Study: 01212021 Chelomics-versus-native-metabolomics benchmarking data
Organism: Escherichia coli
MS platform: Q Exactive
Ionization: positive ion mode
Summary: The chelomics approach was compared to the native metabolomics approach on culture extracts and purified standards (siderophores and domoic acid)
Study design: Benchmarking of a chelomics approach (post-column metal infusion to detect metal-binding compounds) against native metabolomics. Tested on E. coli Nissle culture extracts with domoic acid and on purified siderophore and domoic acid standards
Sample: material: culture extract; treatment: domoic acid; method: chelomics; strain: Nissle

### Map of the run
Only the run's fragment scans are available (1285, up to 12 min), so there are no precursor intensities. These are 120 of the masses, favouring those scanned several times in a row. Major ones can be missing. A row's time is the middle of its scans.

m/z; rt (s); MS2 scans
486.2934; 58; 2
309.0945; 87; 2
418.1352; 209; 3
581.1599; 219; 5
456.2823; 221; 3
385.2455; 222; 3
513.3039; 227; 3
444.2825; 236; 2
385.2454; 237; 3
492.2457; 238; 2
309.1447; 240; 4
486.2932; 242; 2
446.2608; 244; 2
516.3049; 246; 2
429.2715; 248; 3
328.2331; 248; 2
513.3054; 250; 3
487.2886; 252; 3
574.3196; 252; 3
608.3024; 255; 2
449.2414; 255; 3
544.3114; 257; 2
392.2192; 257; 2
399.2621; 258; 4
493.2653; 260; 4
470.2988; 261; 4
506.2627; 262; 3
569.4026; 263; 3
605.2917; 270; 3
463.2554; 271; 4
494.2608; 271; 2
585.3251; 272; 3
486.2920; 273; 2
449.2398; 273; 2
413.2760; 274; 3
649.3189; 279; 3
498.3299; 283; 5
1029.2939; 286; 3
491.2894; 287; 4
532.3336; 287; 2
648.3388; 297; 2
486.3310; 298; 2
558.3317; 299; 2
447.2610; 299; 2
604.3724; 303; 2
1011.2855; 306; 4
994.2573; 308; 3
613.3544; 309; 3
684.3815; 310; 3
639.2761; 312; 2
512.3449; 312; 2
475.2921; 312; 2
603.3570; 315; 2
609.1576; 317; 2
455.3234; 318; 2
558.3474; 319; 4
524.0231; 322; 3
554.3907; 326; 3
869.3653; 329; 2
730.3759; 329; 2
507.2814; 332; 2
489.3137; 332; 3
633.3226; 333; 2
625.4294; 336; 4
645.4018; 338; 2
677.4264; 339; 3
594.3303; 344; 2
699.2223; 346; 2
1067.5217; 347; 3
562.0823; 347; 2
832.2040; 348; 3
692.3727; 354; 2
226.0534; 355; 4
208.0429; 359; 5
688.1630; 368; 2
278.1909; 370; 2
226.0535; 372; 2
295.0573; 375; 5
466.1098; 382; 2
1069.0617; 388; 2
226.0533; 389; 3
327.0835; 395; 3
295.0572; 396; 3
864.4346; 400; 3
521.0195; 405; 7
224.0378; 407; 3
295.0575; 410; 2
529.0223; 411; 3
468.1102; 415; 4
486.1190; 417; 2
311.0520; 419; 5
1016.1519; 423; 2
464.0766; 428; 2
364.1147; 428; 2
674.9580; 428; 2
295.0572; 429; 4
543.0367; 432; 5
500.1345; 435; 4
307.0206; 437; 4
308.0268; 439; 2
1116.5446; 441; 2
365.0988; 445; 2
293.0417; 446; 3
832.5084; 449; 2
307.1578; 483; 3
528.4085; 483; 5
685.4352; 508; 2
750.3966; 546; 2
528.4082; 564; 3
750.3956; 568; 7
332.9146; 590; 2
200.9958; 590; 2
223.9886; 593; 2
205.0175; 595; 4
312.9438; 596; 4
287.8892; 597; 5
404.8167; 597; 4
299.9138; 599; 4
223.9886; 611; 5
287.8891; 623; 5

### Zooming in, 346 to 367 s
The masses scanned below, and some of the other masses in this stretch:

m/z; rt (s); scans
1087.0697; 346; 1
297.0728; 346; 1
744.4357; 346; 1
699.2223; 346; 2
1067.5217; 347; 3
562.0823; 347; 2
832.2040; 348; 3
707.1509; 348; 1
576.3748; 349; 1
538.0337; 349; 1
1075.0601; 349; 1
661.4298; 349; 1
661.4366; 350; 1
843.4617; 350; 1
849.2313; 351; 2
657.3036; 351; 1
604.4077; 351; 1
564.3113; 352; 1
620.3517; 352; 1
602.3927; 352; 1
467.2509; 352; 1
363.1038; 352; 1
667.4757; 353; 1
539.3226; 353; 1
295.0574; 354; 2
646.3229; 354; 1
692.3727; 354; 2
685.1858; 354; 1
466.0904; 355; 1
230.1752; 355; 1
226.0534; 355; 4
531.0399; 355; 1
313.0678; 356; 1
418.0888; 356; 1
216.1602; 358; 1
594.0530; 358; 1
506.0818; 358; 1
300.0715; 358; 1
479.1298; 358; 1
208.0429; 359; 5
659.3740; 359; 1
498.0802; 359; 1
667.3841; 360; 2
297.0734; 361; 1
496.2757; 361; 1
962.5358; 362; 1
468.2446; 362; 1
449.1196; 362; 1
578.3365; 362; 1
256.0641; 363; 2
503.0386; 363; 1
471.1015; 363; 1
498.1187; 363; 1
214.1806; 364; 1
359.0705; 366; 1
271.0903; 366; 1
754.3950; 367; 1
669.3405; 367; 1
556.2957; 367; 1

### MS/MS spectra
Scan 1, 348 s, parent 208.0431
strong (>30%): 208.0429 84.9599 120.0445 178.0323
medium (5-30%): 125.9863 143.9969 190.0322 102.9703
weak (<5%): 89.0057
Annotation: Ion C10H10NO2S+, likely [M+H]+ of C10H9NO2S; structure open.

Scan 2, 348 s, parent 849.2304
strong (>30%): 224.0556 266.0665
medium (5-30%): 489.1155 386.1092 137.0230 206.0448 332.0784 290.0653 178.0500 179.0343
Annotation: Ion formula probably C36H41N4O20+.
Assigned peaks: 137.0230 = C7H5O3+ | 178.0500 = C9H8NO3+ | 179.0343 = C9H7O4+ | 206.0448 = C10H8NO4+ | 224.0556 = C10H10NO5+ | 266.0665 = C12H12NO6+ | 290.0653 = C14H12NO6+ | 332.0784 = C16H14NO7+ | 386.1092 = C16H20NO10+
Chance of each structure for C36H37N3O20 [M+NH4]+: monoglucosyl-enterobactin, O=C(NC1COC(=O)C(NC(=O)c2cccc(O)c2O)COC(=O)C(NC(=O)c2cc(C3OC(CO)C(O)C(O)C3O)cc(O)c2O)COC1=O)c1cccc(O)c1O 0.18 | not listed 0.82

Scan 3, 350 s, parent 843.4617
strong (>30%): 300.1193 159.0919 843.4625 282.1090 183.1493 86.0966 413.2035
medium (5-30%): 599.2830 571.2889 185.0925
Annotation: Ion C41H63N8O11+, likely [M+H]+ of C41H62N8O11; structure open.
Assigned peaks: 86.0966 = C5H12N+ | 159.0919 = C10H11N2+ | 183.1493 = C10H19N2O+ | 185.0925 = C8H13N2O3+ | 843.4625 = C41H63N8O11+ (precursor)

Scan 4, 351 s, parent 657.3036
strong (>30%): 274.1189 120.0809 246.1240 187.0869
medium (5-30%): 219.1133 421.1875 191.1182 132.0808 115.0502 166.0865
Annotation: Ion C35H41N6O7+, likely [M+H]+ of C35H40N6O7; structure open. Class: Polypeptides.
Assigned peaks: 115.0502 = C4H7N2O2+ | 120.0809 = C8H10N+ | 132.0808 = C9H10N+ | 166.0865 = C9H12NO2+ | 187.0869 = C11H11N2O+ | 191.1182 = C11H15N2O+ | 219.1133 = C12H15N2O2+ | 246.1240 = C13H16N3O2+ | 274.1189 = C14H16N3O3+ | 421.1875 = C23H25N4O4+
Chance of each structure for C35H40N6O7 [M+H]+: CC(NC(=O)C(Cc1ccccc1)NC(=O)C(Cc1c[nH]c2ccccc12)NC(=O)C(N)CO)C(=O)NC(Cc1ccccc1)C(=O)O (in silico) 0.20 | not listed 0.80

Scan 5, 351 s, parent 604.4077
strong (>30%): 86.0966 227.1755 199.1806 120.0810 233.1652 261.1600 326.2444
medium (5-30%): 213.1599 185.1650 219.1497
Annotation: Tentatively CC(C)CC(N)C(=O)NC(CC(C)C)C(=O)NC(C(=O)NC(CC(C)C)C(=O)NC(Cc1ccccc1)C(=O)O)C(C)C or a related isomer (C32H53N5O6, [M+H]+). Class: Polypeptides.
Assigned peaks: 86.0966 = C5H12N+ | 120.0810 = C8H10N+ | 185.1650 = C10H21N2O+ | 199.1806 = C11H23N2O+ | 213.1599 = C11H21N2O2+ | 219.1497 = C13H19N2O+ | 227.1755 = C12H23N2O2+ | 233.1652 = C14H21N2O+ | 261.1600 = C15H21N2O2+ | 326.2444 = C17H32N3O3+

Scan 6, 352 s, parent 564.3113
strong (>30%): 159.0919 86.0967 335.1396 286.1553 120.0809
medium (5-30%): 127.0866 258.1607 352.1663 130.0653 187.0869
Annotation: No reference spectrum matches. Formula candidates: C29H46N3O6S+ 0.13. Small ions: 159.0919 C10H11N2+, 130.0653 C9H8N+, 120.0809 C8H10N+, 86.0967 C5H12N+.

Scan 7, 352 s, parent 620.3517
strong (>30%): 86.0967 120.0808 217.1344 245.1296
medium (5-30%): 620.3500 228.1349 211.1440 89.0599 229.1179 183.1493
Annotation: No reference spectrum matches. No formula scored well. Small ions: 120.0808 C8H10N+, 89.0599 C4H9O2+, 86.0967 C5H12N+.

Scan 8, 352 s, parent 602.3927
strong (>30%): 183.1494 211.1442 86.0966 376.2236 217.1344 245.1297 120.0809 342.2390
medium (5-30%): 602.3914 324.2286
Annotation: Ion C32H52N5O6+, likely [M+H]+ of C32H51N5O6; structure open.
Assigned peaks: 86.0966 = C5H12N+ | 120.0809 = C8H10N+ | 183.1494 = C10H19N2O+ | 211.1442 = C11H19N2O2+ | 217.1344 = C13H17N2O+ | 245.1297 = C14H17N2O2+ | 324.2286 = C17H30N3O3+ | 342.2390 = C17H32N3O4+ | 376.2236 = C20H30N3O4+ | 602.3914 = C32H52N5O6+ (precursor)

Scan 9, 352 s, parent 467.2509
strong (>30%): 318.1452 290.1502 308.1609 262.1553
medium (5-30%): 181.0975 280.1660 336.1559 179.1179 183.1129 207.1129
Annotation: The ion is C22H35N4O7+.
Assigned peaks: 179.1179 = C10H15N2O+ | 181.0975 = C9H13N2O2+ | 183.1129 = C9H15N2O2+ | 207.1129 = C11H15N2O2+ | 262.1553 = C14H20N3O2+ | 280.1660 = C14H22N3O3+ | 290.1502 = C15H20N3O3+ | 308.1609 = C15H22N3O4+ | 318.1452 = C16H20N3O4+ | 336.1559 = C16H22N3O5+

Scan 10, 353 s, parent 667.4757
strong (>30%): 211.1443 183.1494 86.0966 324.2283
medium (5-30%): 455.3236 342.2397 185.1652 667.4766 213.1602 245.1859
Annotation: Ion C34H63N6O7+, likely [M+H]+ of C34H62N6O7; structure open.
Assigned peaks: 86.0966 = C5H12N+ | 183.1494 = C10H19N2O+ | 185.1652 = C10H21N2O+ | 211.1443 = C11H19N2O2+ | 213.1602 = C11H21N2O2+ | 245.1859 = C12H25N2O3+ | 324.2283 = C17H30N3O3+ | 342.2397 = C17H32N3O4+ | 455.3236 = C23H43N4O5+ | 667.4766 = C34H63N6O7+ (precursor)

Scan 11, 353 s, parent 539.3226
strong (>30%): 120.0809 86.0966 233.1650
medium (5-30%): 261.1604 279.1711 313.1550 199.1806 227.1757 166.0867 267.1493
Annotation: Ion C30H43N4O5+, likely [M+H]+ of C30H42N4O5; structure open.
Assigned peaks: 86.0966 = C5H12N+ | 120.0809 = C8H10N+ | 166.0867 = C9H12NO2+ | 199.1806 = C11H23N2O+ | 227.1757 = C12H23N2O2+ | 233.1650 = C14H21N2O+ | 261.1604 = C15H21N2O2+ | 267.1493 = C17H19N2O+ | 279.1711 = C15H23N2O3+ | 313.1550 = C18H21N2O3+

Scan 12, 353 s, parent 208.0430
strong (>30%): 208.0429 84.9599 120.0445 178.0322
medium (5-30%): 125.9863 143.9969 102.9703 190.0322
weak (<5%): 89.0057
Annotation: Ion C10H10NO2S+, likely [M+H]+ of C10H9NO2S; structure open.

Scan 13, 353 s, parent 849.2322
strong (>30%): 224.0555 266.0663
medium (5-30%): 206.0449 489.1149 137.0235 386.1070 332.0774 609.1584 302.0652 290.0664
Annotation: Ion formula probably C36H41N4O20+.
Assigned peaks: 137.0235 = C7H5O3+ | 206.0449 = C10H8NO4+ | 224.0555 = C10H10NO5+ | 266.0663 = C12H12NO6+ | 290.0664 = C14H12NO6+ | 302.0652 = C15H12NO6+ | 332.0774 = C16H14NO7+
Chance of each structure for C36H37N3O20 [M+NH4]+: monoglucosyl-enterobactin, O=C(NC1COC(=O)C(NC(=O)c2cccc(O)c2O)COC(=O)C(NC(=O)c2cc(C3OC(CO)C(O)C(O)C3O)cc(O)c2O)COC1=O)c1cccc(O)c1O 0.18 | not listed 0.82

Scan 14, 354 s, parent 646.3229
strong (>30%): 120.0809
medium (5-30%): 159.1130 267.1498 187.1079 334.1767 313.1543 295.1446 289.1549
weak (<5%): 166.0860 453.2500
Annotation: Ion formula probably C35H44N5O7+.
Assigned peaks: 120.0809 = C8H10N+ | 159.1130 = C7H15N2O2+ | 166.0860 = C9H12NO2+ | 187.1079 = C8H15N2O3+ | 267.1498 = C17H19N2O+ | 289.1549 = C16H21N2O3+ | 295.1446 = C18H19N2O2+ | 313.1543 = C18H21N2O3+ | 334.1767 = C17H24N3O4+

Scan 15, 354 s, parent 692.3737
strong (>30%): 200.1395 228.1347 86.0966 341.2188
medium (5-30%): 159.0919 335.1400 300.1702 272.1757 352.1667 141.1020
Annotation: Ion formula probably C31H50N9O9+. This spectrum alone may not be enough to confirm it.
Assigned peaks: 86.0966 = C5H12N+ | 141.1020 = C7H13N2O+ | 159.0919 = C10H11N2+ | 200.1395 = C9H18N3O2+ | 228.1347 = C10H18N3O3+ | 272.1757 = C16H22N3O+ | 300.1702 = C17H22N3O2+ | 335.1400 = C20H19N2O3+ | 352.1667 = C20H22N3O3+

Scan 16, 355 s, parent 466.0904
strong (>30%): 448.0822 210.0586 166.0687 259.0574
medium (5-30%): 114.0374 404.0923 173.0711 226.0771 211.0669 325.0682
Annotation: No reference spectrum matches. Formula candidates: C19H20N3O9S+ 0.20.

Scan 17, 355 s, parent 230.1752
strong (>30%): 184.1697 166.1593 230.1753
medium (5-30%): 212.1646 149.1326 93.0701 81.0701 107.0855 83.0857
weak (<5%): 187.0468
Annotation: The ion is C12H24NO3+. Class: Carboxylic acids and derivatives.
Assigned peaks: 81.0701 = C6H9+ | 83.0857 = C6H11+ | 93.0701 = C7H9+ | 107.0855 = C8H11+ | 149.1326 = C11H17+ | 166.1593 = C11H20N+ (CH2O2 + H2O lost) | 184.1697 = C11H22NO+ (CH2O2 lost) | 212.1646 = C12H22NO2+ (H2O lost) | 230.1753 = C12H24NO3+ (precursor)

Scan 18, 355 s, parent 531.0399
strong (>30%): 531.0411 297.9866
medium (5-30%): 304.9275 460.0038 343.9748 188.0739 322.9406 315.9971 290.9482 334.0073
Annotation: Reads as inorganic or metal-containing ion.

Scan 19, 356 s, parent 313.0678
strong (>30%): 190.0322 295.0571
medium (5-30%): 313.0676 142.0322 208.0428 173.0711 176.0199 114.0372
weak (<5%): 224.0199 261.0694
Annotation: Ion C13H17N2O3S2+, likely [M+H]+ of C13H16N2O3S2; structure open.
Assigned peaks: 114.0372 = C5H8NS+ | 142.0322 = C6H8NOS+ | 173.0711 = C10H9N2O+ | 176.0199 = C6H10NOS2+ | 190.0322 = C10H8NOS+ | 208.0428 = C10H10NO2S+ | 224.0199 = C10H10NOS2+ (C3H7NO2 lost) | 295.0571 = C13H15N2O2S2+ (H2O lost) | 313.0676 = C13H17N2O3S2+ (precursor)
Chance of each structure for C13H16N2O3S2 [M+H]+: Oc1ccccc1C1=NC(C2NC(C(O)O)CS2)CS1 (in silico) 0.18 | not listed 0.82

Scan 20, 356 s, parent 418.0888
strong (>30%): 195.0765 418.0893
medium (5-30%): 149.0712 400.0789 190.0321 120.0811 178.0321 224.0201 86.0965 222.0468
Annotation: Ion formula probably C19H20N3O4S2+.
Assigned peaks: 86.0965 = C5H12N+ | 120.0811 = C8H10N+ | 149.0712 = C8H9N2O+ | 178.0321 = C9H8NOS+ | 190.0321 = C10H8NOS+ | 195.0765 = C9H11N2O3+ | 224.0201 = C10H10NOS2+ | 400.0789 = C19H18N3O3S2+ (H2O lost) | 418.0893 = C19H20N3O4S2+ (precursor)

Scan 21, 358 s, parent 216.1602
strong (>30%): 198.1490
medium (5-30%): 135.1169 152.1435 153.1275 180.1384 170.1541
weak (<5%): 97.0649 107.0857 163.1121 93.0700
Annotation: Ion C11H22NO3+, likely [M+H]+ of C11H21NO3; structure open.
Assigned peaks: 93.0700 = C7H9+ | 97.0649 = C6H9O+ | 107.0857 = C8H11+ | 135.1169 = C10H15+ | 152.1435 = C10H18N+ (CH2O2 + H2O lost) | 153.1275 = C10H17O+ (CH5NO2 lost) | 163.1121 = C11H15O+ (2 H2O + NH3 lost) | 170.1541 = C10H20NO+ (CH2O2 lost) | 180.1384 = C11H18NO+ (2 H2O lost) | 198.1490 = C11H20NO2+ (H2O lost)
Chance of each structure for C11H21NO3 [M+H]+: 11-amino-11-oxoundecanoic acid, NC(=O)CCCCCCCCCC(=O)O (in silico) 0.19 | 11-amino-2-oxoundecanoic acid, NCCCCCCCCCC(=O)C(=O)O 0.03 | not listed 0.78

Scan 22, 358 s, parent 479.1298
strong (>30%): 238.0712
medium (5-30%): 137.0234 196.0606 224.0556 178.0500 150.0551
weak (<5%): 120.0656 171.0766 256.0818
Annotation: The ion is C21H23N2O11+. Class: Peptidomimetics.
Assigned peaks: 137.0234 = C7H5O3+ | 150.0551 = C8H8NO2+ | 178.0500 = C9H8NO3+ | 196.0606 = C9H10NO4+ | 224.0556 = C10H10NO5+ | 238.0712 = C11H12NO5+

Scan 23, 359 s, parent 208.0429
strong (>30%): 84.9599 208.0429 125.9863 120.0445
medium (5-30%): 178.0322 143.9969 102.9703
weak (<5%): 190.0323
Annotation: Likely calcium adduct ion: CaC4H14N3O2S+.

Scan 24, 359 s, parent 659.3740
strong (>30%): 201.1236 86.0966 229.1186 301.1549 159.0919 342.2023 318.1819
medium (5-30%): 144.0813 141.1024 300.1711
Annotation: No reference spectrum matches. No formula scored well. Small ions: 159.0919 C10H11N2+, 144.0813 C10H10N+, 141.1024 C7H13N2O+, 86.0966 C5H12N+.

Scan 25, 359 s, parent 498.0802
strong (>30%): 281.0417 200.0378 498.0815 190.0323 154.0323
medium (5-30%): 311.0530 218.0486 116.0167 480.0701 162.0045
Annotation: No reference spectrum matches. Formula candidates: C23H20N3O6S2+ 0.12. Losses from the precursor: H2O to 480.0701.

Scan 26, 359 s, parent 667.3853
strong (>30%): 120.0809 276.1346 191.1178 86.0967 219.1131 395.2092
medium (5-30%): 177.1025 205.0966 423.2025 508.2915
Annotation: Ion C35H51N6O7+, likely [M+H]+ of C35H50N6O7; structure open.
Assigned peaks: 86.0967 = C5H12N+ | 120.0809 = C8H10N+ | 177.1025 = C10H13N2O+ | 191.1178 = C11H15N2O+ | 205.0966 = C11H13N2O2+ | 219.1131 = C12H15N2O2+ | 276.1346 = C14H18N3O3+ | 395.2092 = C22H27N4O3+ | 423.2025 = C23H27N4O4+ | 508.2915 = C28H38N5O4+

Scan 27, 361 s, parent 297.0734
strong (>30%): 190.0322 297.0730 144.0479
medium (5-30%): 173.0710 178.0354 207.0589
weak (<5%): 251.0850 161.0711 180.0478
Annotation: [M+H]+ of C13H16N2O2S2, probably OCC1CSC(C2CSC(c3ccccc3O)=N2)N1. Class: Phenols.
Assigned peaks: 144.0479 = C6H10NOS+ | 173.0710 = C10H9N2O+ | 178.0354 = C6H12NOS2+ | 190.0322 = C10H8NOS+ | 207.0589 = C10H11N2OS+ (C3H6OS lost) | 251.0850 = C12H15N2O2S+ (CH2S lost) | 297.0730 = C13H17N2O2S2+ (precursor)
Chance of each structure for C13H16N2O2S2 [M+H]+: OCC1CSC(C2CSC(c3ccccc3O)=N2)N1 0.78 | not listed 0.22

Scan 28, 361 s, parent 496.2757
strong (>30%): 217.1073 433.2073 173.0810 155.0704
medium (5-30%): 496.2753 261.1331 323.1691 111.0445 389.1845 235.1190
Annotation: Ion C22H42NO11+, likely [M+NH4]+ of C22H38O11; structure open.
Assigned peaks: 111.0445 = C6H7O2+ | 155.0704 = C8H11O3+ | 173.0810 = C8H13O4+ | 217.1073 = C10H17O5+ | 235.1190 = C10H19O6+ | 261.1331 = C12H21O6+ | 323.1691 = C14H27O8+ | 433.2073 = C20H33O10+ | 496.2753 = C22H42NO11+ (precursor)

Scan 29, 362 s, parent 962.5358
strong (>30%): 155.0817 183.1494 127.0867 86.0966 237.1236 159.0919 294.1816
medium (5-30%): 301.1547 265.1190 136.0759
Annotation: Ion C49H72N9O11+, likely [M+H]+ of C49H71N9O11; structure open.
Assigned peaks: 86.0966 = C5H12N+ | 127.0867 = C6H11N2O+ | 136.0759 = C8H10NO+ | 155.0817 = C7H11N2O2+ | 159.0919 = C10H11N2+ | 183.1494 = C10H19N2O+ | 237.1236 = C12H17N2O3+ | 294.1816 = C15H24N3O3+ | 301.1547 = C17H21N2O3+

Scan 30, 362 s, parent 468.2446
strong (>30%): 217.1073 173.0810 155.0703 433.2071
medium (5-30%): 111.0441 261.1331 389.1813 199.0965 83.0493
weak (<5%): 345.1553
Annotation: Ion C20H38NO11+, likely [M+NH4]+ of C20H34O11; structure open. Class: Carboxylic acids and derivatives.
Assigned peaks: 83.0493 = C5H7O+ | 111.0441 = C6H7O2+ | 155.0703 = C8H11O3+ | 173.0810 = C8H13O4+ | 199.0965 = C10H15O4+ | 217.1073 = C10H17O5+ | 261.1331 = C12H21O6+ | 389.1813 = C18H29O9+ | 433.2071 = C20H33O10+ (H2O + NH3 lost)
Chance of each structure for C20H34O11 [M+NH4]+: O=C(O)CCCCC(=O)OCCOCCOCCOCCOC(=O)CCCCC(=O)O 0.07 | O=C(CCCCC(=O)OCCOCCOC(=O)CCCCC(=O)OCCO)OCCO (in silico) 0.05 | not listed 0.88

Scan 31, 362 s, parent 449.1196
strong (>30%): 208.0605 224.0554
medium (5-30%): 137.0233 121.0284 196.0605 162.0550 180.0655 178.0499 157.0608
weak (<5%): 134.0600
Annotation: Ion C20H21N2O10+, likely [M+H]+ of C20H20N2O10; structure open. Class: Peptidomimetics.
Assigned peaks: 121.0284 = C7H5O2+ | 134.0600 = C8H8NO+ | 137.0233 = C7H5O3+ | 157.0608 = C6H9N2O3+ | 162.0550 = C9H8NO2+ | 178.0499 = C9H8NO3+ | 180.0655 = C9H10NO3+ | 196.0605 = C9H10NO4+ | 208.0605 = C10H10NO4+ | 224.0554 = C10H10NO5+

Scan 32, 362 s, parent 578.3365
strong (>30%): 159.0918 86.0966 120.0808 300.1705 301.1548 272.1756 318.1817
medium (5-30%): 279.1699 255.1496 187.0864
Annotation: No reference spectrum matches. No formula scored well. Small ions: 159.0918 C10H11N2+, 120.0808 C8H10N+, 86.0966 C5H12N+.

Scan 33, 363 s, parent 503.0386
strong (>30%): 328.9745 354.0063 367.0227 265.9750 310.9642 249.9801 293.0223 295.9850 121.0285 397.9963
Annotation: Reads as metal adduct ion.

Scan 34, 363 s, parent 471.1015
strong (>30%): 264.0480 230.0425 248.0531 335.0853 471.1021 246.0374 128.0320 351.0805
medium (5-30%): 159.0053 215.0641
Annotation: Comes out with scan 31, and the two masses fit one molecule, C20H20N2O10, as [M+H]+ there and [M+Na]+ here. So this ion is probably C20H20N2NaO10+.
Assigned peaks: 128.0320 = C3H7NNaO3+ | 159.0053 = C7H4NaO3+ | 215.0641 = C6H12N2NaO5+ | 230.0425 = C10H9NNaO4+ | 246.0374 = C10H9NNaO5+ | 248.0531 = C10H11NNaO5+ | 264.0480 = C10H11NNaO6+ | 335.0853 = C13H16N2NaO7+ | 351.0805 = C13H16N2NaO8+ | 471.1021 = C20H20N2NaO10+ (precursor)
Chance of each structure for C20H20N2O10 [M+Na]+: O=C(NC(CO)C(=O)OCC(NC(=O)c1cccc(O)c1O)C(=O)O)c1ccccc1O (in silico) 0.09 | O=C(NC(COC(=O)C(CO)NC(=O)c1cccc(O)c1O)C(=O)O)c1ccccc1O (in silico) 0.08 | not listed 0.83

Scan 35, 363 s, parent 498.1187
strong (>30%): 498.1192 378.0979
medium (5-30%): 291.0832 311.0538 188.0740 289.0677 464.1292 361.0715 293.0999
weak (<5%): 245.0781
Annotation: Ion formula probably C21H28N3O5S3+. Another ion of the same compound would help confirm this.
Assigned peaks: 188.0740 = C8H14NO2S+ | 245.0781 = C10H17N2OS2+ | 311.0538 = C13H15N2O3S2+ | 361.0715 = C14H21N2O3S3+ | 378.0979 = C14H24N3O3S3+ | 464.1292 = C21H26N3O5S2+ (H2S lost) | 498.1192 = C21H28N3O5S3+ (precursor)

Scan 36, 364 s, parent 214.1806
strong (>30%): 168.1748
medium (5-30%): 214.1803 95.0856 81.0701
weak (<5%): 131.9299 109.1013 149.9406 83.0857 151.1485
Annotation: The ion is C12H24NO2+. Class: Carboxylic acids and derivatives.
Assigned peaks: 81.0701 = C6H9+ | 95.0856 = C7H11+ | 168.1748 = C11H22N+ (CH2O2 lost) | 214.1803 = C12H24NO2+ (precursor)

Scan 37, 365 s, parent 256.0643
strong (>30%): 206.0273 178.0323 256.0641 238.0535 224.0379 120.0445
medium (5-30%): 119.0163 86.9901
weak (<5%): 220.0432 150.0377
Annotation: Ion C11H14NO4S+, likely [M+H]+ of C11H13NO4S; structure open.
Assigned peaks: 86.9901 = C3H3OS+ | 119.0163 = C4H7O2S+ | 120.0445 = C7H6NO+ | 178.0323 = C9H8NOS+ (C2H6O3 lost) | 206.0273 = C10H8NO2S+ | 224.0379 = C10H10NO3S+ (CH4O lost) | 238.0535 = C11H12NO3S+ (H2O lost) | 256.0641 = C11H14NO4S+ (precursor)

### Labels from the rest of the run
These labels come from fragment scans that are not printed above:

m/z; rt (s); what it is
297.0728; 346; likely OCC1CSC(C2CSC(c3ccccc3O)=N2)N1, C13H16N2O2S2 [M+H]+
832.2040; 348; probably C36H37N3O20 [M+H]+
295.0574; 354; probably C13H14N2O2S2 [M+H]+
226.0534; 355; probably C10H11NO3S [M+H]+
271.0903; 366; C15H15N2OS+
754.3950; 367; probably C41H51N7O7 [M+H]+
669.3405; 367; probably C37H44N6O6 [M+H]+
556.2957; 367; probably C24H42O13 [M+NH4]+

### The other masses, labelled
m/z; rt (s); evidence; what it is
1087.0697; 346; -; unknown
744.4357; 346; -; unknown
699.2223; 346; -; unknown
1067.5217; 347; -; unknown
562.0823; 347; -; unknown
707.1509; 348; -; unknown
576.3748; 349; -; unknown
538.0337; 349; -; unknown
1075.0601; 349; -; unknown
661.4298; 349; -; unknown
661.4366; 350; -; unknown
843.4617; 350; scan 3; probably C41H62N8O11 [M+H]+
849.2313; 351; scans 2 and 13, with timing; probably [M+NH4]+ of the molecule that gives 832.2040 (C36H37N3O20)
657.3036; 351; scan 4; probably C35H40N6O7 [M+H]+
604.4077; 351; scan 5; tentatively CC(C)CC(N)C(=O)NC(CC(C)C)C(=O)NC(C(=O)NC(CC(C)C)C(=O)NC(Cc1ccccc1)C(=O)O)C(C)C or an isomer, C32H53N5O6 [M+H]+
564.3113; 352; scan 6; unknown
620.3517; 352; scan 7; unknown
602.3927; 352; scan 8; probably C32H51N5O6 [M+H]+
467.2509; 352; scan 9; C22H35N4O7+
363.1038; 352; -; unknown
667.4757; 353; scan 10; probably C34H62N6O7 [M+H]+
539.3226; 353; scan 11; probably C30H42N4O5 [M+H]+
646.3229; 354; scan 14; tentatively C35H44N5O7+
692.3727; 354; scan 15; tentatively C31H50N9O9+
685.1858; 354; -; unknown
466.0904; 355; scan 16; unknown
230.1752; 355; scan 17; C12H24NO3+
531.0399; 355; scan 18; probably an inorganic or metal-containing ion
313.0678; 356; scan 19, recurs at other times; probably C13H16N2O3S2 [M+H]+ (perhaps background, or a peak's tail)
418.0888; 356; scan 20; tentatively C19H20N3O4S2+
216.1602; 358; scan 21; probably C11H21NO3 [M+H]+
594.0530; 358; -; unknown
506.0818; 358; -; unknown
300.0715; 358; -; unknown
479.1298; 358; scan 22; C21H23N2O11+
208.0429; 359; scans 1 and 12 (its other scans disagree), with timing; probably [M+H-H2O]+ of the molecule that gives 226.0534 (C10H11NO3S)
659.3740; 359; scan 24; unknown
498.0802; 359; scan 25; unknown
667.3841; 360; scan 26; probably C35H50N6O7 [M+H]+
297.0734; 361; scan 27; likely OCC1CSC(C2CSC(c3ccccc3O)=N2)N1, C13H16N2O2S2 [M+H]+
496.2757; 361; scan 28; probably C22H38O11 [M+NH4]+
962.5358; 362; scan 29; probably C49H71N9O11 [M+H]+
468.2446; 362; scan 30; probably C20H34O11 [M+NH4]+
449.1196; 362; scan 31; probably C20H20N2O10 [M+H]+
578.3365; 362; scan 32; unknown
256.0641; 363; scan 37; probably C11H13NO4S [M+H]+
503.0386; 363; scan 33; probably a metal adduct ion
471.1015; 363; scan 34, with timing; probably [M+Na]+ of the molecule that gives 449.1196 (C20H20N2O10)
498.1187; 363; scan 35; tentatively C21H28N3O5S3+
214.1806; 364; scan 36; C12H24NO2+
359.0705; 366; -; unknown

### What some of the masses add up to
- At 348 s, 2 masses probably come from one molecule, C36H37N3O20: 832.2040 [M+H]+ and 849.2313 [M+NH4]+.
- At 355 s, 2 masses probably come from one molecule, C10H11NO3S: 226.0534 [M+H]+ and 208.0429 [M+H-H2O]+.
- At 362 s, 2 masses probably come from one molecule, C20H20N2O10: 449.1196 [M+H]+ and 471.1015 [M+Na]+.